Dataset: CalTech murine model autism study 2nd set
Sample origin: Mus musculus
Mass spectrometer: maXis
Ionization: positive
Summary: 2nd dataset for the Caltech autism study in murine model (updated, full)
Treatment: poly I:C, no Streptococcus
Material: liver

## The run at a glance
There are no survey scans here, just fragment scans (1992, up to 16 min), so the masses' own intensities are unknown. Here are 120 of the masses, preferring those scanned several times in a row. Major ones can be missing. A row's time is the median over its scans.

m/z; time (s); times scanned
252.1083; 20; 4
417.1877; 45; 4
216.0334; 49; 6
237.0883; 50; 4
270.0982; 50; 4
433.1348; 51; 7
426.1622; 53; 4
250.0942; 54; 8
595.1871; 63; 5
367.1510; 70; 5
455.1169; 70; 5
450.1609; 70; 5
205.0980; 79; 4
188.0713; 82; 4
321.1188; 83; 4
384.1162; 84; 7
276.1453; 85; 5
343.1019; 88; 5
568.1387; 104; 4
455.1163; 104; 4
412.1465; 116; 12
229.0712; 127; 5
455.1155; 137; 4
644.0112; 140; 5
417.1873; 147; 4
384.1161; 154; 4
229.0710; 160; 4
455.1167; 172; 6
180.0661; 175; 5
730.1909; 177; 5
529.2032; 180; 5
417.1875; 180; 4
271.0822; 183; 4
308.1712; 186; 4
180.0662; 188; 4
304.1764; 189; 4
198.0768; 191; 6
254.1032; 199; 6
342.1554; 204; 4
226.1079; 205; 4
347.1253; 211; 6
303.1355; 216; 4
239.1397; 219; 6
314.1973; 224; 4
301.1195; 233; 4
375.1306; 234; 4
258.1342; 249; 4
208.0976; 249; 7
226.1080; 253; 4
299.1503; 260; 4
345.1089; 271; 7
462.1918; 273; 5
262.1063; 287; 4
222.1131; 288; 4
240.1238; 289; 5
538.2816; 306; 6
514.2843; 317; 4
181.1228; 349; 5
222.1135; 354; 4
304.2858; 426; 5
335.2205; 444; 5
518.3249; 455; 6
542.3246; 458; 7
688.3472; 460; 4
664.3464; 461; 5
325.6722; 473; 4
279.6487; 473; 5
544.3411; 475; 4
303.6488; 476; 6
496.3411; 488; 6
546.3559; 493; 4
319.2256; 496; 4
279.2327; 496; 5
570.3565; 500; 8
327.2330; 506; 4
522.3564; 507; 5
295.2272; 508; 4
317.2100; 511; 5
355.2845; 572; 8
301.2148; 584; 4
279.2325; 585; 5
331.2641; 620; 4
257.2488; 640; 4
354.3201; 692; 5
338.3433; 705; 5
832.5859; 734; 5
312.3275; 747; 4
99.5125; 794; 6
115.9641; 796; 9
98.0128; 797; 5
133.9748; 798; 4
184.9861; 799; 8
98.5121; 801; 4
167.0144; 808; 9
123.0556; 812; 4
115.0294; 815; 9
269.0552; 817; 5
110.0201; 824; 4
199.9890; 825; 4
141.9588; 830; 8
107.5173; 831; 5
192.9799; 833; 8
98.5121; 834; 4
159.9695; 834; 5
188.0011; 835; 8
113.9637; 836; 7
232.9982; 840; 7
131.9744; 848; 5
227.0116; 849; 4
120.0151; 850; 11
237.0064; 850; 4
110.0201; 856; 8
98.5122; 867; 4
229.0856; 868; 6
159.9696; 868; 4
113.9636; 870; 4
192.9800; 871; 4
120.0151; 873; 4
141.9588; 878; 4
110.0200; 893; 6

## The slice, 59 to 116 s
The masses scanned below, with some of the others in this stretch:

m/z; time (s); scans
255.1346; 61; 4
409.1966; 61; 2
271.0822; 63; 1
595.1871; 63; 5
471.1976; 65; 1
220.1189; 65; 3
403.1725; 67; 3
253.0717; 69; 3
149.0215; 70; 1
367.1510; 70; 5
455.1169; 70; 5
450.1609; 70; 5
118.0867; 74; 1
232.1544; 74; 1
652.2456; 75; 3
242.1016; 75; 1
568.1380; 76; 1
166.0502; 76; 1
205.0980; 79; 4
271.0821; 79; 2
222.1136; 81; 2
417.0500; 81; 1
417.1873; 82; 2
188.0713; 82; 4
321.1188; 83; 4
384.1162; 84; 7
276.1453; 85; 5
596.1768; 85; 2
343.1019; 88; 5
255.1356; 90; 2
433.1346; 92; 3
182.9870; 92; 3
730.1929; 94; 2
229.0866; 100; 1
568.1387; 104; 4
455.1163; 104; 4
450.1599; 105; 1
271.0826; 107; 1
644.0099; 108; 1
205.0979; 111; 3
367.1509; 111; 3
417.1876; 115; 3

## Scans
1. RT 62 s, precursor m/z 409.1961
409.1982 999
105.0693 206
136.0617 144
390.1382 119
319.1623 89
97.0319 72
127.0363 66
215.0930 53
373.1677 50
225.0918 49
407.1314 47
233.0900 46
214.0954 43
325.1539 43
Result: Small ions: 105.0693 C8H9+. Formula: undetermined. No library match.

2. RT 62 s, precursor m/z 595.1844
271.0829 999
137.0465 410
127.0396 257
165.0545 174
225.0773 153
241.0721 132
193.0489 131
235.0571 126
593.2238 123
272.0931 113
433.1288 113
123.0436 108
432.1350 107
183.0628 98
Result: Mass differences fit C6H10O5 to 433.1288. Small ions: 127.0396 C6H7O3+. Formula: undetermined. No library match.

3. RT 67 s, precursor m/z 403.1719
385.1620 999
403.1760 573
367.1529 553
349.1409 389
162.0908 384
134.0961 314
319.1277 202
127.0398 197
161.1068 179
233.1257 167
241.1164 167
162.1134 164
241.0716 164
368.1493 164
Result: Mass differences fit H2O to 385.1620, 3 H2O to 349.1409. Formula candidates: C17H27N2O9+ 0.79. If right, neutral C17H26N2O9, [M+H]+. If C17H27N2O9+: peaks explained: 385.1620 C17H25N2O8+, 367.1529 C17H23N2O7+, 349.1409 C17H21N2O6+, 241.0716 C11H13O6+, 162.1134 C7H16NO3+, 162.0908 C10H12NO+, 161.1068 C10H13N2+, 134.0961 C9H12N+, 127.0398 C6H7O3+. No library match.

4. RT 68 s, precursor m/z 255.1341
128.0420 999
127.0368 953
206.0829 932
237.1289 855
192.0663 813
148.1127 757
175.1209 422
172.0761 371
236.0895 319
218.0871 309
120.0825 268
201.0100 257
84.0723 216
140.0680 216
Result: Best ion formula, uncertain: C12H19N2O4+. A better scan would help confirm this. Much of the strong signal is not assigned to this ion.

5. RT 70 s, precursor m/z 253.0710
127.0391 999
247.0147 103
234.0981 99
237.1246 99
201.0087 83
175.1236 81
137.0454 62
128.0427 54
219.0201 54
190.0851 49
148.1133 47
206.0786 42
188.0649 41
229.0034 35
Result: Best ion formula, uncertain: C12H13O6+.
Fragment ions:
- 137.0454 C4H9O5+ (C8H4O lost)
- 127.0391 C6H7O3+ (C6H6O3 lost)

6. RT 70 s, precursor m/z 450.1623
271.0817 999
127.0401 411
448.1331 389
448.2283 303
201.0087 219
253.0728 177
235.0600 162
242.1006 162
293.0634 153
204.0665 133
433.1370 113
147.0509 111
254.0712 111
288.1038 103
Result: Ion formula C18H28NO12+; adduct and structure open. This ion alone may not settle the call.
Fragment ions:
- 433.1370 C18H25O12+ (NH3 lost)
- 271.0817 C12H15O7+ (C6H13NO5 lost)
- 253.0728 C12H13O6+ (C6H15NO6 lost)
- 235.0600 C12H11O5+
- 204.0665 C11H10NO3+
- 127.0401 C6H7O3+

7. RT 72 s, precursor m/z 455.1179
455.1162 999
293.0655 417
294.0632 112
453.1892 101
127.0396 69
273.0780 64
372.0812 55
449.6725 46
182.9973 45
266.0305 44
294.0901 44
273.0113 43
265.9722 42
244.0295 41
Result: Ion formula C18H24NaO12+; adduct and structure open. This ion alone may not settle the call.
Fragment ions:
- 455.1162 C18H24NaO12+ (precursor)
- 273.0780 C15H13O5+
- 127.0396 C6H7O3+

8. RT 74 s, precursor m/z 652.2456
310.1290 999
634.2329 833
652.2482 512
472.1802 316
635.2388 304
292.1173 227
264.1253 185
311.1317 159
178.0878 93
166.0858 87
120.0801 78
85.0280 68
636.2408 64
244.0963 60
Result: Ion C27H42NO17+, likely [M+H]+ of C27H41NO17; structure open.
Fragment ions:
- 652.2482 C27H42NO17+ (precursor)
- 634.2329 C27H40NO16+ (H2O lost)
- 310.1290 C15H20NO6+
- 292.1173 C15H18NO5+
- 244.0963 C14H14NO3+
- 178.0878 C10H12NO2+
- 166.0858 C9H12NO2+
- 120.0801 C8H10N+
- 85.0280 C4H5O2+

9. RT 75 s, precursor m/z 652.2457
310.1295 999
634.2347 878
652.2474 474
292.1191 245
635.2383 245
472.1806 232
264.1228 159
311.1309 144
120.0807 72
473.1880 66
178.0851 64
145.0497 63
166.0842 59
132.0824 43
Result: Ion C27H42NO17+, likely [M+H]+ of C27H41NO17; structure open.
Fragment ions:
- 652.2474 C27H42NO17+ (precursor)
- 634.2347 C27H40NO16+ (H2O lost)
- 473.1880 C18H33O14+ (C9H9NO3 lost)
- 472.1806 C21H30NO11+ (C6H12O6 lost)
- 310.1295 C15H20NO6+
- 292.1191 C15H18NO5+
- 264.1228 C14H18NO4+
- 145.0497 C6H9O4+
- 120.0807 C8H10N+

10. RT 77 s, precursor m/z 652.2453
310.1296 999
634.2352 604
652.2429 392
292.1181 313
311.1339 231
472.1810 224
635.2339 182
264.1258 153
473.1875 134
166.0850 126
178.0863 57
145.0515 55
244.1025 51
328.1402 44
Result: Ion C27H42NO17+, likely [M+H]+ of C27H41NO17; structure open.
Fragment ions:
- 652.2429 C27H42NO17+ (precursor)
- 634.2352 C27H40NO16+ (H2O lost)
- 473.1875 C18H33O14+ (C9H9NO3 lost)
- 472.1810 C21H30NO11+ (C6H12O6 lost)
- 328.1402 C15H22NO7+
- 310.1296 C15H20NO6+
- 292.1181 C15H18NO5+
- 244.1025 C7H18NO8+
- 178.0863 C10H12NO2+

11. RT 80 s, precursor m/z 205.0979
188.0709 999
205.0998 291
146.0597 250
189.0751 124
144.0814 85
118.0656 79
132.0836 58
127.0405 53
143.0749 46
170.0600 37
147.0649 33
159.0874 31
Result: [M+H]+ of Tryptophan (C11H12N2O2); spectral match. c12ccccc1c(CC(N)C(=O)O)c[nH]2 The isomer O=C(O)CNCc1c[nH]c2ccccc12 fits about as well.
Fragment ions:
- 205.0998 C11H13N2O2+ (precursor)
- 188.0709 C11H10NO2+ (NH3 lost)
- 170.0600 C11H8NO+ (H2O + NH3 lost)
- 146.0597 C9H8NO+ (C2H5NO lost)
- 144.0814 C10H10N+ (CH3NO2 lost)
- 118.0656 C8H8N+ (C3H5NO2 lost)

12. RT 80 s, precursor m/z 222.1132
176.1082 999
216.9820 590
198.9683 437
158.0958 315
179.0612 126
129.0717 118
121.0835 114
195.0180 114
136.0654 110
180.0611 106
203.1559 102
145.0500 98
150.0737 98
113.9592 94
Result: Ion C12H16NO3+, likely [M+H]+ of C12H15NO3; structure open.

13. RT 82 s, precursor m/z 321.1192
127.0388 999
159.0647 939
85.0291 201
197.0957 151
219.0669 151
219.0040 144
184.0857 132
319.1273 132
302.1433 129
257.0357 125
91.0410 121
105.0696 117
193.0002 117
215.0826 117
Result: Best ion formula, uncertain: C13H21O9+.
Fragment ions:
- 219.0669 C12H11O4+
- 159.0647 C7H11O4+ (C6H10O5 lost)
- 127.0388 C6H7O3+ (C7H14O6 lost)
- 105.0696 C8H9+
- 85.0291 C4H5O2+

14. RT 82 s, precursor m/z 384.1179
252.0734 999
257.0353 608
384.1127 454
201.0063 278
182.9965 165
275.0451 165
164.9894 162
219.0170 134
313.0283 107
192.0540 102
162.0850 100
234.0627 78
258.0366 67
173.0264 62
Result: Tentatively S-N6-succinyladenosine, O=C(O)CC(Nc1ncnc2c1ncn2C1OC(CO)C(O)C1O)C(=O)O or a related isomer (C14H17N5O8, [M+H]+). A better scan would help confirm this.
Structure candidates for C14H17N5O8 [M+H]+, most likely first:
- S-N6-succinyladenosine, O=C(O)CC(Nc1ncnc2c1ncn2C1OC(CO)C(O)C1O)C(=O)O: 0.42
- other: 0.58
Fragment ions:
- 384.1127 C14H18N5O8+ (precursor)
- 313.0283 C9H7N5O8+•
- 252.0734 C9H10N5O4+ (C5H8O4 lost)
- 192.0540 C9H8N2O3+•

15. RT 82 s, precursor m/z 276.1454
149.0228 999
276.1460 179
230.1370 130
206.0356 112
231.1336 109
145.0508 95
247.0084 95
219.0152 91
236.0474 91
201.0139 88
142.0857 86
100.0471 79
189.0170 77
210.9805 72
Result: Best ion formula, uncertain: C12H22NO6+. A better scan would help confirm this.
Fragment ions:
- 276.1460 C12H22NO6+ (precursor)
- 149.0228 C8H5O3+
- 145.0508 C6H9O4+ (C6H13NO2 lost)
- 142.0857 C7H12NO2+ (C5H10O4 lost)

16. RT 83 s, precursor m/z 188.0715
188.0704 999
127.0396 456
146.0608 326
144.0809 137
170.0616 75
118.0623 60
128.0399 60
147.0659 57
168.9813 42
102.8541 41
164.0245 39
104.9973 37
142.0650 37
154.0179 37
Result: Comes out with scan 11, and the two masses fit one molecule, C11H12N2O2, as [M+H]+ there and [M+H-NH3]+ here. So this ion is probably C11H10NO2+.

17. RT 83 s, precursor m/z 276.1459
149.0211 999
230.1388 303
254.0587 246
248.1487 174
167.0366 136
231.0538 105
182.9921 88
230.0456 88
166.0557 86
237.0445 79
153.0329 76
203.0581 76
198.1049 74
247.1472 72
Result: Best ion formula, uncertain: C12H22NO6+. A better scan would help confirm this. Much of the strong signal is not assigned to this ion.

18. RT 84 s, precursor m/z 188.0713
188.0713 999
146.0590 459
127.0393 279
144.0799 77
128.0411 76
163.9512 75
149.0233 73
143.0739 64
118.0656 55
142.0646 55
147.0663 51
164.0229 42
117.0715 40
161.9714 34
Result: Appears at about the same time as scan 11, and together they fit one molecule, C11H12N2O2, as [M+H]+ there and [M+H-NH3]+ here. So this ion is probably C11H10NO2+.

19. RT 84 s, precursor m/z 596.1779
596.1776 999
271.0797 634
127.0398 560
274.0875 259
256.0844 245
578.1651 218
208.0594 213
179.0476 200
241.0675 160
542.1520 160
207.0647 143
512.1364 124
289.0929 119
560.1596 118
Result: Mass differences fit H2O to 578.1651. Small ions: 127.0398 C6H7O3+. Formula: undetermined. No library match.

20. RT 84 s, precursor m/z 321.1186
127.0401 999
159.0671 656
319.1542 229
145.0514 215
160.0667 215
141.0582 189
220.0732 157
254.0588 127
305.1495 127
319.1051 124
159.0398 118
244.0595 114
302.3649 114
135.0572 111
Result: Best ion formula, uncertain: C13H21O9+. Much of the strong signal is not assigned to this ion.

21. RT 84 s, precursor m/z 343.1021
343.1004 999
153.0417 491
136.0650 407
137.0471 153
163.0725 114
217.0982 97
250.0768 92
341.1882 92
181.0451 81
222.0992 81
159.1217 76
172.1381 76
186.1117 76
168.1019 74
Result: Formula candidates: C14H14F3N4O3+ 0.23. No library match.

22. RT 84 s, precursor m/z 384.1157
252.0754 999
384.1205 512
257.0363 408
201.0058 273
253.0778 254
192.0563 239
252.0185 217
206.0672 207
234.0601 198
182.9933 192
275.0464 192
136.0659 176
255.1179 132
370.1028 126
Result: Formula: undetermined. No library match.

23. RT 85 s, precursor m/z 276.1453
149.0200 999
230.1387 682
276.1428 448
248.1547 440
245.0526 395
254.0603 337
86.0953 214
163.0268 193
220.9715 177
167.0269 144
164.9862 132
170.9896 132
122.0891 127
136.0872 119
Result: Best ion formula, uncertain: C12H22NO6+. This spectrum alone may not be enough to confirm it. Much of the strong signal is not assigned to this ion.

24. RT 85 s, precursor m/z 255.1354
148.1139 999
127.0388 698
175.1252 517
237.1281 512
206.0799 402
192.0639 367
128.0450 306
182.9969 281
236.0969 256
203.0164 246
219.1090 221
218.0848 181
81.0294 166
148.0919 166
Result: Ion formula C12H19N2O4+; adduct and structure open. A better scan would help confirm this. Much of the strong signal is not assigned to this ion.

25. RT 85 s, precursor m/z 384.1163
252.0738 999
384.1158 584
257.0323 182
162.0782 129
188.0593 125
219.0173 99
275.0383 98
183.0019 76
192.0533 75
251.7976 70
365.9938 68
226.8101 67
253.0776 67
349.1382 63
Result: Tentatively S-N6-succinyladenosine, O=C(O)CC(Nc1ncnc2c1ncn2C1OC(CO)C(O)C1O)C(=O)O (C14H17N5O8, [M+H]+).
Structure candidates for C14H17N5O8 [M+H]+, most likely first:
- S-N6-succinyladenosine, O=C(O)CC(Nc1ncnc2c1ncn2C1OC(CO)C(O)C1O)C(=O)O: 0.55
- other: 0.45
Fragment ions:
- 384.1158 C14H18N5O8+ (precursor)
- 252.0738 C9H10N5O4+ (C5H8O4 lost)
- 188.0593 C10H8N2O2+•
- 162.0782 C7H8N5+

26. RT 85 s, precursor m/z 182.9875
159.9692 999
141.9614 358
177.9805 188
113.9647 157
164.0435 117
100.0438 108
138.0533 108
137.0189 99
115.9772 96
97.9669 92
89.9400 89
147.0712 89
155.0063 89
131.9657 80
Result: Likely inorganic or metal-containing ion.

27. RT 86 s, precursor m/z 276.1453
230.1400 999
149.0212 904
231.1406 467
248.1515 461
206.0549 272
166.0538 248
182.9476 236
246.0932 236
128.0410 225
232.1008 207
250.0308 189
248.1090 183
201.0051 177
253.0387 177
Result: Mass differences fit CO to 248.1515, CH2O2 to 230.1400. Formula: undetermined. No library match.

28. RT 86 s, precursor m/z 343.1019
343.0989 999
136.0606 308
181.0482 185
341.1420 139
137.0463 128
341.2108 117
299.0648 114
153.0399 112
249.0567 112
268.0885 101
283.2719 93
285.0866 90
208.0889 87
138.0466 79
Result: Best ion formula, uncertain: C13H20NaO9+. This ion alone may not settle the call.

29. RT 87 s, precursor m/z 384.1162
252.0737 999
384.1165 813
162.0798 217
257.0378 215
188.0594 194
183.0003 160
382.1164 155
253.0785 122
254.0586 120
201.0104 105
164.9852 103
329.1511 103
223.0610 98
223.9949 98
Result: Tentatively S-N6-succinyladenosine, O=C(O)CC(Nc1ncnc2c1ncn2C1OC(CO)C(O)C1O)C(=O)O (C14H17N5O8, [M+H]+).
Structure candidates for C14H17N5O8 [M+H]+, most likely first:
- S-N6-succinyladenosine, O=C(O)CC(Nc1ncnc2c1ncn2C1OC(CO)C(O)C1O)C(=O)O: 0.57
- other: 0.43
Fragment ions:
- 384.1165 C14H18N5O8+ (precursor)
- 252.0737 C9H10N5O4+ (C5H8O4 lost)
- 188.0594 C10H8N2O2+•
- 162.0798 C9H10N2O+•

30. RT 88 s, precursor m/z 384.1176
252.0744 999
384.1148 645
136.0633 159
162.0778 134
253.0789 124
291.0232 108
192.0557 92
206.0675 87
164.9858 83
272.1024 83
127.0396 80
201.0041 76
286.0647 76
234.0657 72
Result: Tentatively S-N6-succinyladenosine, O=C(O)CC(Nc1ncnc2c1ncn2C1OC(CO)C(O)C1O)C(=O)O or a related isomer (C14H17N5O8, [M+H]+).
Structure candidates for C14H17N5O8 [M+H]+, most likely first:
- S-N6-succinyladenosine, O=C(O)CC(Nc1ncnc2c1ncn2C1OC(CO)C(O)C1O)C(=O)O: 0.43
- other: 0.57
Fragment ions:
- 384.1148 C14H18N5O8+ (precursor)
- 252.0744 C9H10N5O4+ (C5H8O4 lost)
- 201.0041 C7H5O7+ (C7H13N5O lost)
- 162.0778 C7H8N5+
- 136.0633 C7H8N2O+•
- 127.0396 C6H7O3+

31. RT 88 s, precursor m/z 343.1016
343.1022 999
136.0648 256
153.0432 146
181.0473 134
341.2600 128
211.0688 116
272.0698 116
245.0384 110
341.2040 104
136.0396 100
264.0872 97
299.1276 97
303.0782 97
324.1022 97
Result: Best ion formula, uncertain: C13H20NaO9+. This ion alone may not settle the call.

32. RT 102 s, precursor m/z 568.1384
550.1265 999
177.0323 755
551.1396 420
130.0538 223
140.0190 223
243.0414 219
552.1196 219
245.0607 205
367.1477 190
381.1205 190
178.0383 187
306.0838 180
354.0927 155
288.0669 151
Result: Best formula C25H19F2N7O7 as [M+H]+; not identified further.
Fragment ions:
- 552.1196 C25H18F2N6O7+•
- 551.1396 C25H19F2N7O6+•
- 550.1265 C25H18F2N7O6+ (H2O lost)
- 140.0190 C2H6NO6+

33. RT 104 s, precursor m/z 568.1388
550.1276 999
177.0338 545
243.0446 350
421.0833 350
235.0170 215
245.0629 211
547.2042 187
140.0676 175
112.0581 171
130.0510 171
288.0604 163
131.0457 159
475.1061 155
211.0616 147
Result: Formula only (level 4): C25H19F2N7O7, [M+H]+.
Fragment ions:
- 550.1276 C25H18F2N7O6+ (H2O lost)
- 131.0457 C4H7N2O3+
- 130.0510 C5H8NO3+
- 112.0581 C3H8F2NO+

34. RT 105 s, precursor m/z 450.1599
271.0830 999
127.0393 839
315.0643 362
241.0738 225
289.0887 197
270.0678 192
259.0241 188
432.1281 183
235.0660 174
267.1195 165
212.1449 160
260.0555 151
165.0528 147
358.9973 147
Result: Best ion formula, uncertain: C18H28NO12+. A better scan would help confirm this.

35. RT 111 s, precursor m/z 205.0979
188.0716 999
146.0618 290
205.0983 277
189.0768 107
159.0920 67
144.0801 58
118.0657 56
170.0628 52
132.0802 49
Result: C11H12N2O2, seen as [M+H]+. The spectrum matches Tryptophan, NC(Cc1c[nH]c2ccccc12)C(=O)O (MSI level 2). The isomer O=C(O)CNCc1c[nH]c2ccccc12 fits about as well.
Fragment ions:
- 205.0983 C11H13N2O2+ (precursor)
- 188.0716 C11H10NO2+ (NH3 lost)
- 159.0920 C10H11N2+ (CH2O2 lost)
- 132.0802 C9H10N+ (C2H3NO2 lost)
- 118.0657 C8H8N+ (C3H5NO2 lost)

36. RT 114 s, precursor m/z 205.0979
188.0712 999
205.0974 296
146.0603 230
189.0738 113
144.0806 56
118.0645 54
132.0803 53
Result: Tryptophan, C11H12N2O2, [M+H]+, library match (level 2). SMILES c1cccc2[nH]cc(CC(N)C(=O)O)c12 Alternative with the same formula: O=C(O)CNCc1c[nH]c2ccccc12.
Fragment ions:
- 205.0974 C11H13N2O2+ (precursor)
- 188.0712 C11H10NO2+ (NH3 lost)
- 146.0603 C9H8NO+ (C2H5NO lost)
- 144.0806 C10H10N+ (CH3NO2 lost)
- 132.0803 C9H10N+ (C2H3NO2 lost)
- 118.0645 C8H8N+ (C3H5NO2 lost)

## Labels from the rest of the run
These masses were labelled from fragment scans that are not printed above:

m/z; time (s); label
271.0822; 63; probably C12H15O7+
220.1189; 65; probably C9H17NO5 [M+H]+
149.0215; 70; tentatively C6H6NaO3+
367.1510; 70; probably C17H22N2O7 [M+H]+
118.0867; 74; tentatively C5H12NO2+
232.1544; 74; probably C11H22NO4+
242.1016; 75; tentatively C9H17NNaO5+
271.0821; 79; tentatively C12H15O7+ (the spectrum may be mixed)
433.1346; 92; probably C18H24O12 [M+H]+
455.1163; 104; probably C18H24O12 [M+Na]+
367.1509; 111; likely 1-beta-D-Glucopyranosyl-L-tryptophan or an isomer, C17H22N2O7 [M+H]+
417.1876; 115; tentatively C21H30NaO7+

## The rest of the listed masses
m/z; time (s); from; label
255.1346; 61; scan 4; tentatively C12H19N2O4+ (the spectrum may be mixed)
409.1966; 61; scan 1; unlabelled
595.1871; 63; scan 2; unlabelled
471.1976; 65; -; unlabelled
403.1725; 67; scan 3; unlabelled
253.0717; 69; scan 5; tentatively C12H13O6+
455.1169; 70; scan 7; probably C18H24NaO12+
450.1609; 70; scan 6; probably C18H28NO12+
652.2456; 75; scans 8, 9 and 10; probably C27H41NO17 [M+H]+
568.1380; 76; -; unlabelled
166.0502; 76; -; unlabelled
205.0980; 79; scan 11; putatively Tryptophan or an isomer, C11H12N2O2 [M+H]+
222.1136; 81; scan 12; probably C12H15NO3 [M+H]+
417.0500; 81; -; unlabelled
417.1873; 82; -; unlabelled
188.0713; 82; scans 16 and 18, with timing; probably [M+H-NH3]+ of the molecule that gives 205.0980 (putatively Tryptophan or an isomer)
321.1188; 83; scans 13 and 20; tentatively C13H21O9+
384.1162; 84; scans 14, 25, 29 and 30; tentatively S-N6-succinyladenosine or an isomer, C14H17N5O8 [M+H]+
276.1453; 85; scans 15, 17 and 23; tentatively C12H22NO6+
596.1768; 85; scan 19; unlabelled
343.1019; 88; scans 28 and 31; tentatively C13H20NaO9+
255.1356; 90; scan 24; probably C12H19N2O4+ (the spectrum may be mixed)
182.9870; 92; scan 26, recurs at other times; probably an inorganic or metal-containing ion (perhaps background, or a peak's tail)
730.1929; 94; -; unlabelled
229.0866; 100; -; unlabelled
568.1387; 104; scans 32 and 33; probably C25H19F2N7O7 [M+H]+
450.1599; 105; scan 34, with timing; probably [M+NH4]+ of the molecule that gives 455.1163 (C18H24O12)
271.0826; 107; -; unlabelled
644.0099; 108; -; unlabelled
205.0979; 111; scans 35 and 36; putatively Tryptophan or an isomer, C11H12N2O2 [M+H]+

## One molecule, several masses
- At 79 s, 2 masses probably come from one molecule, putatively Tryptophan or an isomer (C11H12N2O2): 205.0980 [M+H]+ and 188.0713 [M+H-NH3]+.
- At 104 s, 2 masses probably come from one molecule, C18H24O12: 455.1163 [M+Na]+ and 450.1599 [M+NH4]+.